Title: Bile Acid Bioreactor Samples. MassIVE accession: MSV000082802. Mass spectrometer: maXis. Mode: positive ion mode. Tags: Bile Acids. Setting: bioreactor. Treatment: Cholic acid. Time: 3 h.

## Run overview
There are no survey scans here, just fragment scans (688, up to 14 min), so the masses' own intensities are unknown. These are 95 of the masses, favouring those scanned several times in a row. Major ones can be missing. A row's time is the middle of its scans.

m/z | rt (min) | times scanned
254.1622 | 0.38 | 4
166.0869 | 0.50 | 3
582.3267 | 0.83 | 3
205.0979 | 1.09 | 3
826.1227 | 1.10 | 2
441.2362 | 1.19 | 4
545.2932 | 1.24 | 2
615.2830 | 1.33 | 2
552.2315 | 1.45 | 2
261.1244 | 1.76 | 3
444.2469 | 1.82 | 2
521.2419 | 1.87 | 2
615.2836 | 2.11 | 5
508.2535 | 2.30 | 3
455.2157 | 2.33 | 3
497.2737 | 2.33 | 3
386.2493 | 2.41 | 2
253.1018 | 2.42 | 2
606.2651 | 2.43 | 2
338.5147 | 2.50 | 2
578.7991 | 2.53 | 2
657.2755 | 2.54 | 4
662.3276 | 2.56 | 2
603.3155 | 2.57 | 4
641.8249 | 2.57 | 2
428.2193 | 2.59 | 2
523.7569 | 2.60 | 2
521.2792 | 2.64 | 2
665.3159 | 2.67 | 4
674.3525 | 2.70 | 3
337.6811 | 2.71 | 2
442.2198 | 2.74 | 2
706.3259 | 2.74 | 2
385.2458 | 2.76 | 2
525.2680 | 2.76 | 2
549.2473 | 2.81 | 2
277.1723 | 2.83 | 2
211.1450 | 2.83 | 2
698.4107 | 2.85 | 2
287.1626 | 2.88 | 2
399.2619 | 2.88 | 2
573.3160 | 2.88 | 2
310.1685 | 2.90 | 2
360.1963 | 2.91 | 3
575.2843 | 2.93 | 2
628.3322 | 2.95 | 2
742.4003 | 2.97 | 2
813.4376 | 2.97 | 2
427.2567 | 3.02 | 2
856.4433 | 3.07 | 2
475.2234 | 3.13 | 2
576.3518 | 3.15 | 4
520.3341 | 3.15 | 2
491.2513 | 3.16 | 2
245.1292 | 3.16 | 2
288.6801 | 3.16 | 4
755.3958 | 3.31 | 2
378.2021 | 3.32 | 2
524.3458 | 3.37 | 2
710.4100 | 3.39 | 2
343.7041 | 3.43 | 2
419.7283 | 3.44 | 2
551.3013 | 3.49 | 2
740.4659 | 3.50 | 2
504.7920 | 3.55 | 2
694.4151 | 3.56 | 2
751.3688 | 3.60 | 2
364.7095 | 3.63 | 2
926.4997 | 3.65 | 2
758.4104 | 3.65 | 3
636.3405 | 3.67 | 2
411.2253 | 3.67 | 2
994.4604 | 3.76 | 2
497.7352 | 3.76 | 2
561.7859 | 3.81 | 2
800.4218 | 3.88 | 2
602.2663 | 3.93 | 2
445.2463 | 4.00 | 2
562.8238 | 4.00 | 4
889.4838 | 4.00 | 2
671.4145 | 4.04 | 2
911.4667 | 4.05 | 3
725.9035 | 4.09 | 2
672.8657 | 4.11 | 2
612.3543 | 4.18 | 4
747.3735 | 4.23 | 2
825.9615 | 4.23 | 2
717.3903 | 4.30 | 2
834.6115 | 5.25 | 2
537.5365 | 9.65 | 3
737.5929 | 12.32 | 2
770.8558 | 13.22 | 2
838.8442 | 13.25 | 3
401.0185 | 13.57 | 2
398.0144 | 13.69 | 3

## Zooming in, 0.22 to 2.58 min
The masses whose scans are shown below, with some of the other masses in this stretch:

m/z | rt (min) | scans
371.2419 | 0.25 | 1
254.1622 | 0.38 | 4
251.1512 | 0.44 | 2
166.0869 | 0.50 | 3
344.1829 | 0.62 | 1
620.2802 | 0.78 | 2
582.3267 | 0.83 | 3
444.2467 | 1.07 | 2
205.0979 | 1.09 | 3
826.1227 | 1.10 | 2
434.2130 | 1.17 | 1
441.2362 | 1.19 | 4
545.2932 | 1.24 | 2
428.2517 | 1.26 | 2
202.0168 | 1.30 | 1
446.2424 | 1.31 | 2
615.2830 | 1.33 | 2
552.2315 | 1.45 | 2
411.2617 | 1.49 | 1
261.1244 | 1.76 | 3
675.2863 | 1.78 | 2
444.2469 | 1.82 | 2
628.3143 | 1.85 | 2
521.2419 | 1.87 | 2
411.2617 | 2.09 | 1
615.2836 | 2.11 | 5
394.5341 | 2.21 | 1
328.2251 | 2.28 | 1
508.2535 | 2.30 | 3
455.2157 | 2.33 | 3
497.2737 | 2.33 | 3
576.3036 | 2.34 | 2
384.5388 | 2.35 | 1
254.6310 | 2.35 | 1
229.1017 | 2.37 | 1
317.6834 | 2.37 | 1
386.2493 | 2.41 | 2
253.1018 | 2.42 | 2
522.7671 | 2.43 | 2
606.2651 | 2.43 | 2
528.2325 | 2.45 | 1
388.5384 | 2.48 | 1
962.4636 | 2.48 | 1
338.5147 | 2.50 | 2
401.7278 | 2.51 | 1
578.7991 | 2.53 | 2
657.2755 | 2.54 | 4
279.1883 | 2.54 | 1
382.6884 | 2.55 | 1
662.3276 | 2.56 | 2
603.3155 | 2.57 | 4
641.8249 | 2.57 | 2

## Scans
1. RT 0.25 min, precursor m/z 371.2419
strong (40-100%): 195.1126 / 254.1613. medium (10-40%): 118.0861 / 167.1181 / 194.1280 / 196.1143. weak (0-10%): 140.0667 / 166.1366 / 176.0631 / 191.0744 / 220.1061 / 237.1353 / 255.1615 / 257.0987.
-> By mass alone: 167.1181 C9H15N2O+, 118.0861 C5H12NO2+.

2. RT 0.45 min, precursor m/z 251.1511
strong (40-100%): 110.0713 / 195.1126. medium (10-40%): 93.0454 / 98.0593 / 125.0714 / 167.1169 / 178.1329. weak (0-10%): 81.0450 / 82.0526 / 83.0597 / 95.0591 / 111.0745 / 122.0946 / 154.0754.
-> C12H19N4O2+; most likely C12H18N4O2 as [M+H]+. No structure assigned. (p = 0.72).
Peak assignments:
81.0450 C4H5N2+
83.0597 C4H7N2+
93.0454 C5H5N2+
98.0593 C5H8NO+
110.0713 C5H8N3+
125.0714 C6H9N2O+
167.1169 C9H15N2O+ loss of C3H4N2O
195.1126 C10H15N2O2+ loss of C2H4N2
Candidates for C12H18N4O2 [M+H]+, with the chance of each:
Cyclo(histidyl-leucyl), CC(C)CC1NC(=O)C(Cc2cnc[nH]2)NC1=O: 44%
not listed: 56%

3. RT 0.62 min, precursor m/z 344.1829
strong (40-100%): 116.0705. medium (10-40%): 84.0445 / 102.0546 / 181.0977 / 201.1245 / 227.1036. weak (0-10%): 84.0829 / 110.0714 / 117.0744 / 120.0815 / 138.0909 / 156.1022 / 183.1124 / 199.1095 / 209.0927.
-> Tentatively Glu-Val-Pro, CC(C)C(NC(=O)C(N)CCC(=O)O)C(=O)N1CCCC1C(=O)O or a related isomer (C15H25N3O6, [M+H]+). (p = 0.54). Likely class: Carboxylic acids and derivatives.
Peak assignments:
84.0445 C4H6NO+
102.0546 C4H8NO2+
110.0714 C5H8N3+
116.0705 C5H10NO2+
120.0815 C8H10N+
138.0909 C8H12NO+
156.1022 C8H14NO2+
181.0977 C9H13N2O2+
183.1124 C9H15N2O2+
209.0927 C10H13N2O3+
227.1036 C10H15N2O4+

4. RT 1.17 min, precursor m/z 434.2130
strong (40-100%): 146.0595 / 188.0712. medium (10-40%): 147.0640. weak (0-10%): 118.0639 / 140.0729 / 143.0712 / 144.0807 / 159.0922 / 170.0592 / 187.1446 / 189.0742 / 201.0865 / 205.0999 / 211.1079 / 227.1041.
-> C22H32N3O4S+; most likely C22H31N3O4S as [M+H]+. No structure assigned. (p = 0.77).
Peak assignments:
143.0712 C7H11O3+
144.0807 C10H10N+
146.0595 C9H8NO+
159.0922 C10H11N2+
187.1446 C9H19N2O2+
188.0712 C11H10NO2+
201.0865 C8H13N2O4+
205.0999 C8H17N2O2S+
211.1079 C10H15N2O3+

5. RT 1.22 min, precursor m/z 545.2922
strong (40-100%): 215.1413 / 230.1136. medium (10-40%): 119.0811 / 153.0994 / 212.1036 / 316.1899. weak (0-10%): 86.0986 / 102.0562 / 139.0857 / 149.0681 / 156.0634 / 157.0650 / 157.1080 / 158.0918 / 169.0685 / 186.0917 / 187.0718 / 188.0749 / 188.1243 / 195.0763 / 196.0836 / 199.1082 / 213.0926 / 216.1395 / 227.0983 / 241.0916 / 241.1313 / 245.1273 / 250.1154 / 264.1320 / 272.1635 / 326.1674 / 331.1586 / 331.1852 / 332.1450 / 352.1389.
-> C23H41N6O9+; most likely C23H40N6O9 as [M+H]+. No structure assigned. (p = 0.91). Likely class: Carboxylic acids and derivatives. A better scan would help confirm this.
Peak assignments:
119.0811 C4H11N2O2+
157.0650 C11H9O+
157.1080 C6H13N4O+
158.0918 C6H12N3O2+
186.0917 C12H12NO+
195.0763 C9H11N2O3+
196.0836 C7H10N5O2+
199.1082 C9H15N2O3+
212.1036 C9H14N3O3+
215.1413 C13H17N3+•
227.0983 C5H15N4O6+
230.1136 C9H16N3O4+
241.0916 C8H17O8+
250.1154 C7H16N5O5+
316.1899 C19H26NO3+
326.1674 C10H24N5O7+
332.1450 C13H22N3O7+
352.1389 C17H22NO7+
Candidates for C23H40N6O9 [M+H]+, with the chance of each:
CC(C)C(NC(=O)C1CCCN1C(=O)C(NC(=O)C(CCC(N)=O)NC(=O)C(N)C(C)O)C(C)O)C(=O)O (in silico): 19%
not listed: 81%

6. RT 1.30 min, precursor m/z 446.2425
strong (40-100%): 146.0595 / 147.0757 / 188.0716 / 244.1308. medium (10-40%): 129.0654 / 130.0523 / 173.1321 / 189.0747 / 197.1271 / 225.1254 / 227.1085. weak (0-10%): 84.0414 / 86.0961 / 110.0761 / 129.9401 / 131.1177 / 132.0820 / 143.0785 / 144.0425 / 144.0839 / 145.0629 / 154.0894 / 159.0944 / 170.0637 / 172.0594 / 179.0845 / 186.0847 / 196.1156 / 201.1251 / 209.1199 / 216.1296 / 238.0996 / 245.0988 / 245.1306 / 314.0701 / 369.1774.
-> By mass alone: 173.1321 C13H17+, 129.0654 C5H9N2O2+, 86.0961 C5H12N+.

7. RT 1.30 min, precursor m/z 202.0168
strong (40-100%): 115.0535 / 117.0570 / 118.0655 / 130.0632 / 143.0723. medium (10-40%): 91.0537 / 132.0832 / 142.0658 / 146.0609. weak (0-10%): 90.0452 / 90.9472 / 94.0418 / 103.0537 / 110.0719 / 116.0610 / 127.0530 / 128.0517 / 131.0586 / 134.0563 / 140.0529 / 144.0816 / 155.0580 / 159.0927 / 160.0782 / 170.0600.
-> No annotation.

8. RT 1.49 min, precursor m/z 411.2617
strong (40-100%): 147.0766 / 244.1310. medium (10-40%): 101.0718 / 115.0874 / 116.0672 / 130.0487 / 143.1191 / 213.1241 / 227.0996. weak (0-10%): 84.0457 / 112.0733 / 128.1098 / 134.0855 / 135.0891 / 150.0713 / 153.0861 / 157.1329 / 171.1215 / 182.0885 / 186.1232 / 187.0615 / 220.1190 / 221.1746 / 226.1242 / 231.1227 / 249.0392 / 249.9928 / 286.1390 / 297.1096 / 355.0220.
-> C20H35N4O5+; most likely C20H34N4O5 as [M+H]+. No structure assigned. A better scan would help confirm this. (p = 0.75).
Peak assignments:
101.0718 C4H9N2O+
115.0874 C5H11N2O+
147.0766 C5H11N2O3+
153.0861 C4H13N2O4+
157.1329 C8H17N2O+
186.1232 C8H16N3O2+
187.0615 C9H7N4O+
213.1241 C10H17N2O3+
220.1190 C9H18NO5+
221.1746 C11H25O4+
231.1227 C11H19O5+
286.1390 C12H20N3O5+
Candidates for C20H34N4O5 [M+H]+, with the chance of each:
CC(C)C(N)C(=O)NC(C(=O)N1CCCC1C(=O)N1CCCC1C(=O)O)C(C)C: 12%
not listed: 88%

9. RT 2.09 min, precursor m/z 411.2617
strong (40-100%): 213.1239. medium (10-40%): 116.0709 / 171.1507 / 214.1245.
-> Likely CC(C)C(N)C(=O)NC(C(=O)N1CCCC1C(=O)N1CCCC1C(=O)O)C(C)C or a close isomer (C20H34N4O5, [M+H]+). (p = 0.77). Likely class: Polypeptides.
Peak assignments:
116.0709 C5H10NO2+
213.1239 C10H17N2O3+

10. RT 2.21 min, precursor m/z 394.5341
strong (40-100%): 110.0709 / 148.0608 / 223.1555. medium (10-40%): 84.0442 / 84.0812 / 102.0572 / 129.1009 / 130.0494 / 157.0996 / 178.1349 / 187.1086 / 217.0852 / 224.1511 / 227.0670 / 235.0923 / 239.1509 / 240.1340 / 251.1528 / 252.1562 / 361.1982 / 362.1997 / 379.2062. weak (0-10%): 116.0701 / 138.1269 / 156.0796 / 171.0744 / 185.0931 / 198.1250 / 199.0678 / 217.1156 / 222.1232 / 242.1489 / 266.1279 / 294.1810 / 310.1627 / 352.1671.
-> By mass alone: 148.0608 C5H10NO4+, 130.0494 C5H8NO3+, 116.0701 C5H10NO2+, 110.0709 C5H8N3+, 84.0812 C5H10N+, 84.0442 C4H6NO+. Often a marker: 110.0709 (histidine immonium), 84.0442 (glutamate or glutamine fragment); isomers are possible.

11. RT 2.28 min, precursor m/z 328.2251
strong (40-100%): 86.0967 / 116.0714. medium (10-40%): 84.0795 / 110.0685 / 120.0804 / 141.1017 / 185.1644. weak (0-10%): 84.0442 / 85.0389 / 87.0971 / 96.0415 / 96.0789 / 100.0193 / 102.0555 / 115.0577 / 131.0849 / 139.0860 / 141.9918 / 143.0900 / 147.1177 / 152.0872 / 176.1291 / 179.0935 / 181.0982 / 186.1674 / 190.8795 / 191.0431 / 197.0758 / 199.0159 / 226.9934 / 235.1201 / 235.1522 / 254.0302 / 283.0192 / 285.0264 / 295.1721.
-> C16H30N3O4+; most likely C16H29N3O4 as [M+H]+. No structure assigned. A better scan would help confirm this. (p = 0.86).
Peak assignments:
84.0442 C4H6NO+
85.0389 C3H5N2O+
86.0967 C5H12N+
102.0555 C4H8NO2+
116.0714 C5H10NO2+
120.0804 C8H10N+
131.0849 C10H11+
139.0860 C7H11N2O+
141.1017 C7H13N2O+
147.1177 C11H15+
176.1291 C8H18NO3+
185.1644 C10H21N2O+

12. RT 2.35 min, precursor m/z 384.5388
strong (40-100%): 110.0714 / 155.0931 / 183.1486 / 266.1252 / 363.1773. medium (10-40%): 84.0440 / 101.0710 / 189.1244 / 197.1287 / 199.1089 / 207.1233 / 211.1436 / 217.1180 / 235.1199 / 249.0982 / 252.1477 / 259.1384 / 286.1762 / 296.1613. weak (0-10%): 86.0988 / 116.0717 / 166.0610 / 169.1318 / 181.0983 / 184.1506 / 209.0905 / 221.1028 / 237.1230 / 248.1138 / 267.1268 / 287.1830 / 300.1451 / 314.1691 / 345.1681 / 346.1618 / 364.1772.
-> By mass alone: 155.0931 C6H11N4O+, 110.0714 C5H8N3+, 101.0710 C4H9N2O+, 84.0440 C4H6NO+. Often a marker: 110.0714 (histidine immonium), 84.0440 (glutamate or glutamine fragment); isomers are possible.

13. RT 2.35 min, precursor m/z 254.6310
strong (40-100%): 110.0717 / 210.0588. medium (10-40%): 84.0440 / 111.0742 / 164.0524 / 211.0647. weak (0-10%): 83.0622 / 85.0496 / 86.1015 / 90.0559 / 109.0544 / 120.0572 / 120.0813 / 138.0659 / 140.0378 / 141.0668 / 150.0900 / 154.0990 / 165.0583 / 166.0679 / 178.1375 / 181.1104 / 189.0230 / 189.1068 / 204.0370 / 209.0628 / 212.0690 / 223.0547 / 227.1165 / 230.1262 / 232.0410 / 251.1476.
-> No annotation.

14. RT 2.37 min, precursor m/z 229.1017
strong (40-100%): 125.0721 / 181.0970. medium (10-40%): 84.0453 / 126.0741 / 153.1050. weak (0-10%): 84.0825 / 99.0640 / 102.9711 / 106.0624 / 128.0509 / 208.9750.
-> The ion is C10H17N2O2S+. A better scan would help confirm this.

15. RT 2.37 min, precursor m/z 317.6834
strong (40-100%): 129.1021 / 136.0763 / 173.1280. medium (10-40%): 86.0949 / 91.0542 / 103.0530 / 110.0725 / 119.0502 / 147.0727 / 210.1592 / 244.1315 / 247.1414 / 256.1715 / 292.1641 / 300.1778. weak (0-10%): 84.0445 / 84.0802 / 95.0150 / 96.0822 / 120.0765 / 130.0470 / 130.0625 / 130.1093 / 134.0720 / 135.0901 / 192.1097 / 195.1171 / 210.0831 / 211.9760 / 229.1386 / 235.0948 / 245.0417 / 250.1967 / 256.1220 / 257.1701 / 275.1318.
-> By mass alone: 91.0542 C7H7+, 84.0802 C5H10N+, 84.0445 C4H6NO+.

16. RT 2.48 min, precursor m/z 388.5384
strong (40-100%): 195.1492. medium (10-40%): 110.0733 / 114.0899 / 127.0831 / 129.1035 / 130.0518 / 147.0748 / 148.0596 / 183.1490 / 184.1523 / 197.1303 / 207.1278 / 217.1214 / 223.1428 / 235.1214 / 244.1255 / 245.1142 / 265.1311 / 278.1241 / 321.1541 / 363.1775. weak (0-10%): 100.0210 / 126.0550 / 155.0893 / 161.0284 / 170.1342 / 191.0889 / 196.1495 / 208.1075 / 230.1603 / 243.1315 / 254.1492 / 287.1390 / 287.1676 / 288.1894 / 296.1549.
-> By mass alone: 126.0550 C6H8NO2+.

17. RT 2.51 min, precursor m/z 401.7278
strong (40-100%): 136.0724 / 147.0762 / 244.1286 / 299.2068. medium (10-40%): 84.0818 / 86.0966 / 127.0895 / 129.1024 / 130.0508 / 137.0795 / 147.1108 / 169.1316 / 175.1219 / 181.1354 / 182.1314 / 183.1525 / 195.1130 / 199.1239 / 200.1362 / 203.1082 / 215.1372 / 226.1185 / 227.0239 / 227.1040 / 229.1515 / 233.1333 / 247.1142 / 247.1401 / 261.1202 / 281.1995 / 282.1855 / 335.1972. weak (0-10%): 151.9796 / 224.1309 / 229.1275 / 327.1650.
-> By mass alone: 147.0762 C5H11N2O3+, 129.1024 C6H13N2O+, 86.0966 C5H12N+. Often a marker: 86.0966 (leucine or isoleucine immonium); isomers are possible.

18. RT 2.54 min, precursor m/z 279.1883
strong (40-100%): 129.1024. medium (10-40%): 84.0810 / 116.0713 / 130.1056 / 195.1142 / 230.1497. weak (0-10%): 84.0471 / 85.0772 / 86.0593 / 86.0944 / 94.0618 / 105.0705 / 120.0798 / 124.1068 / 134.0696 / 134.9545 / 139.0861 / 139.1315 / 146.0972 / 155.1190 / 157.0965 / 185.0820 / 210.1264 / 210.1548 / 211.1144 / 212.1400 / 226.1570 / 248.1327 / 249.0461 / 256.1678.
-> By mass alone: 84.0810 C5H10N+. Often a marker: 84.0810 (lysine or pipecolate immonium); isomers are possible.

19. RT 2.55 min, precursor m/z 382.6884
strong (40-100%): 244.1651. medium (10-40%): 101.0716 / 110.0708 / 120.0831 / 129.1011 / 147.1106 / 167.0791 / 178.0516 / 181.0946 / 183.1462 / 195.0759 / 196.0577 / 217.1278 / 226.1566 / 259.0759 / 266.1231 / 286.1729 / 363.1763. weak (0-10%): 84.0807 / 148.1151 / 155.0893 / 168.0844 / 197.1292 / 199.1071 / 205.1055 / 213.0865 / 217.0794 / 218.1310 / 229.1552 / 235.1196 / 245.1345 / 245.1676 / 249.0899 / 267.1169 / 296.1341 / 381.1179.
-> By mass alone: 110.0708 C5H8N3+, 84.0807 C5H10N+. Often a marker: 110.0708 (histidine immonium); isomers are possible.

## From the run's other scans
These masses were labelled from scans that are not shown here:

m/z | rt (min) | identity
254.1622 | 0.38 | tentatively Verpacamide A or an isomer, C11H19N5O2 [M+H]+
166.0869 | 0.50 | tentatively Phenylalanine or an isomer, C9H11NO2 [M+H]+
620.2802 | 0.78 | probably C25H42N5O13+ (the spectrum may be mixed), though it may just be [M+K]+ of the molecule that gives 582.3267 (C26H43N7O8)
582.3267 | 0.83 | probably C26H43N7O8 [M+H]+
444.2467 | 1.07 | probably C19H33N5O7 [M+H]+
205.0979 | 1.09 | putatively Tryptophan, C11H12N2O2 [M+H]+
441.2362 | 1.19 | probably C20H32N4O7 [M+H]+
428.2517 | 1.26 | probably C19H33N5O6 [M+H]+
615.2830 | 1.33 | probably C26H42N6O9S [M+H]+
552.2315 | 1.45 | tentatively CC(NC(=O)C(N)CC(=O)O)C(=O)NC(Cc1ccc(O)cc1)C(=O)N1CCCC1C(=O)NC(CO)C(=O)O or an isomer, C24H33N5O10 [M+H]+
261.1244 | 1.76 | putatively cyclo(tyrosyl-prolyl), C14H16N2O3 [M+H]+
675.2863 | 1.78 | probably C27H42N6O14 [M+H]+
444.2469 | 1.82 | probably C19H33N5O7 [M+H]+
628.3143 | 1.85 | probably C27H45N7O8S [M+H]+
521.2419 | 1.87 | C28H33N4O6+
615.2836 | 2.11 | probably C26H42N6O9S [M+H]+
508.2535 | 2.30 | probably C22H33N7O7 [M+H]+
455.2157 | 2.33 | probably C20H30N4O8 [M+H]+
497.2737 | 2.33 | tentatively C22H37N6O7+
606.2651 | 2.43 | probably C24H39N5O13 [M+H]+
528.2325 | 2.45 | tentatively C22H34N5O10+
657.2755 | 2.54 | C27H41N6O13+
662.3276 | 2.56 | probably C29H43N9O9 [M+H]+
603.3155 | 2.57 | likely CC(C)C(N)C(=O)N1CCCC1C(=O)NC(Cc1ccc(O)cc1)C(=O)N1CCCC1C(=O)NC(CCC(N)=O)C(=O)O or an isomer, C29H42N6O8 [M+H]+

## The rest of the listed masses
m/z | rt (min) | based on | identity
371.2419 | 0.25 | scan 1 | not assigned
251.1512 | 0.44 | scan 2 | probably C12H18N4O2 [M+H]+
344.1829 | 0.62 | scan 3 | tentatively Glu-Val-Pro or an isomer, C15H25N3O6 [M+H]+
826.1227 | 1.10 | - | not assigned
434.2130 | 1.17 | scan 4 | probably C22H31N3O4S [M+H]+
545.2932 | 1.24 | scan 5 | probably C23H40N6O9 [M+H]+
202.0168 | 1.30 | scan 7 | not assigned
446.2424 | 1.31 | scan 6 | not assigned
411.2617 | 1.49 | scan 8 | probably C20H34N4O5 [M+H]+
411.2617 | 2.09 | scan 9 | likely CC(C)C(N)C(=O)NC(C(=O)N1CCCC1C(=O)N1CCCC1C(=O)O)C(C)C or an isomer, C20H34N4O5 [M+H]+
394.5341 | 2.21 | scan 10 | not assigned
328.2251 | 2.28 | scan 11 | probably C16H29N3O4 [M+H]+
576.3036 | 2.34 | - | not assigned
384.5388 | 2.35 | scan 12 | not assigned
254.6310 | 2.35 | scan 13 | not assigned
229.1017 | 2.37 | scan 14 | probably C10H17N2O2S+
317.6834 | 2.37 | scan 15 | not assigned
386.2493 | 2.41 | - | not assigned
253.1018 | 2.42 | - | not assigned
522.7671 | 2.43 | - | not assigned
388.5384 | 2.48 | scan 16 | not assigned
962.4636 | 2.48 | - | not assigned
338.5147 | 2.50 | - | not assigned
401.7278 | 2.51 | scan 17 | not assigned
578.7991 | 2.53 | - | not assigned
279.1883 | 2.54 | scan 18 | not assigned
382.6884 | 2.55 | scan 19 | not assigned
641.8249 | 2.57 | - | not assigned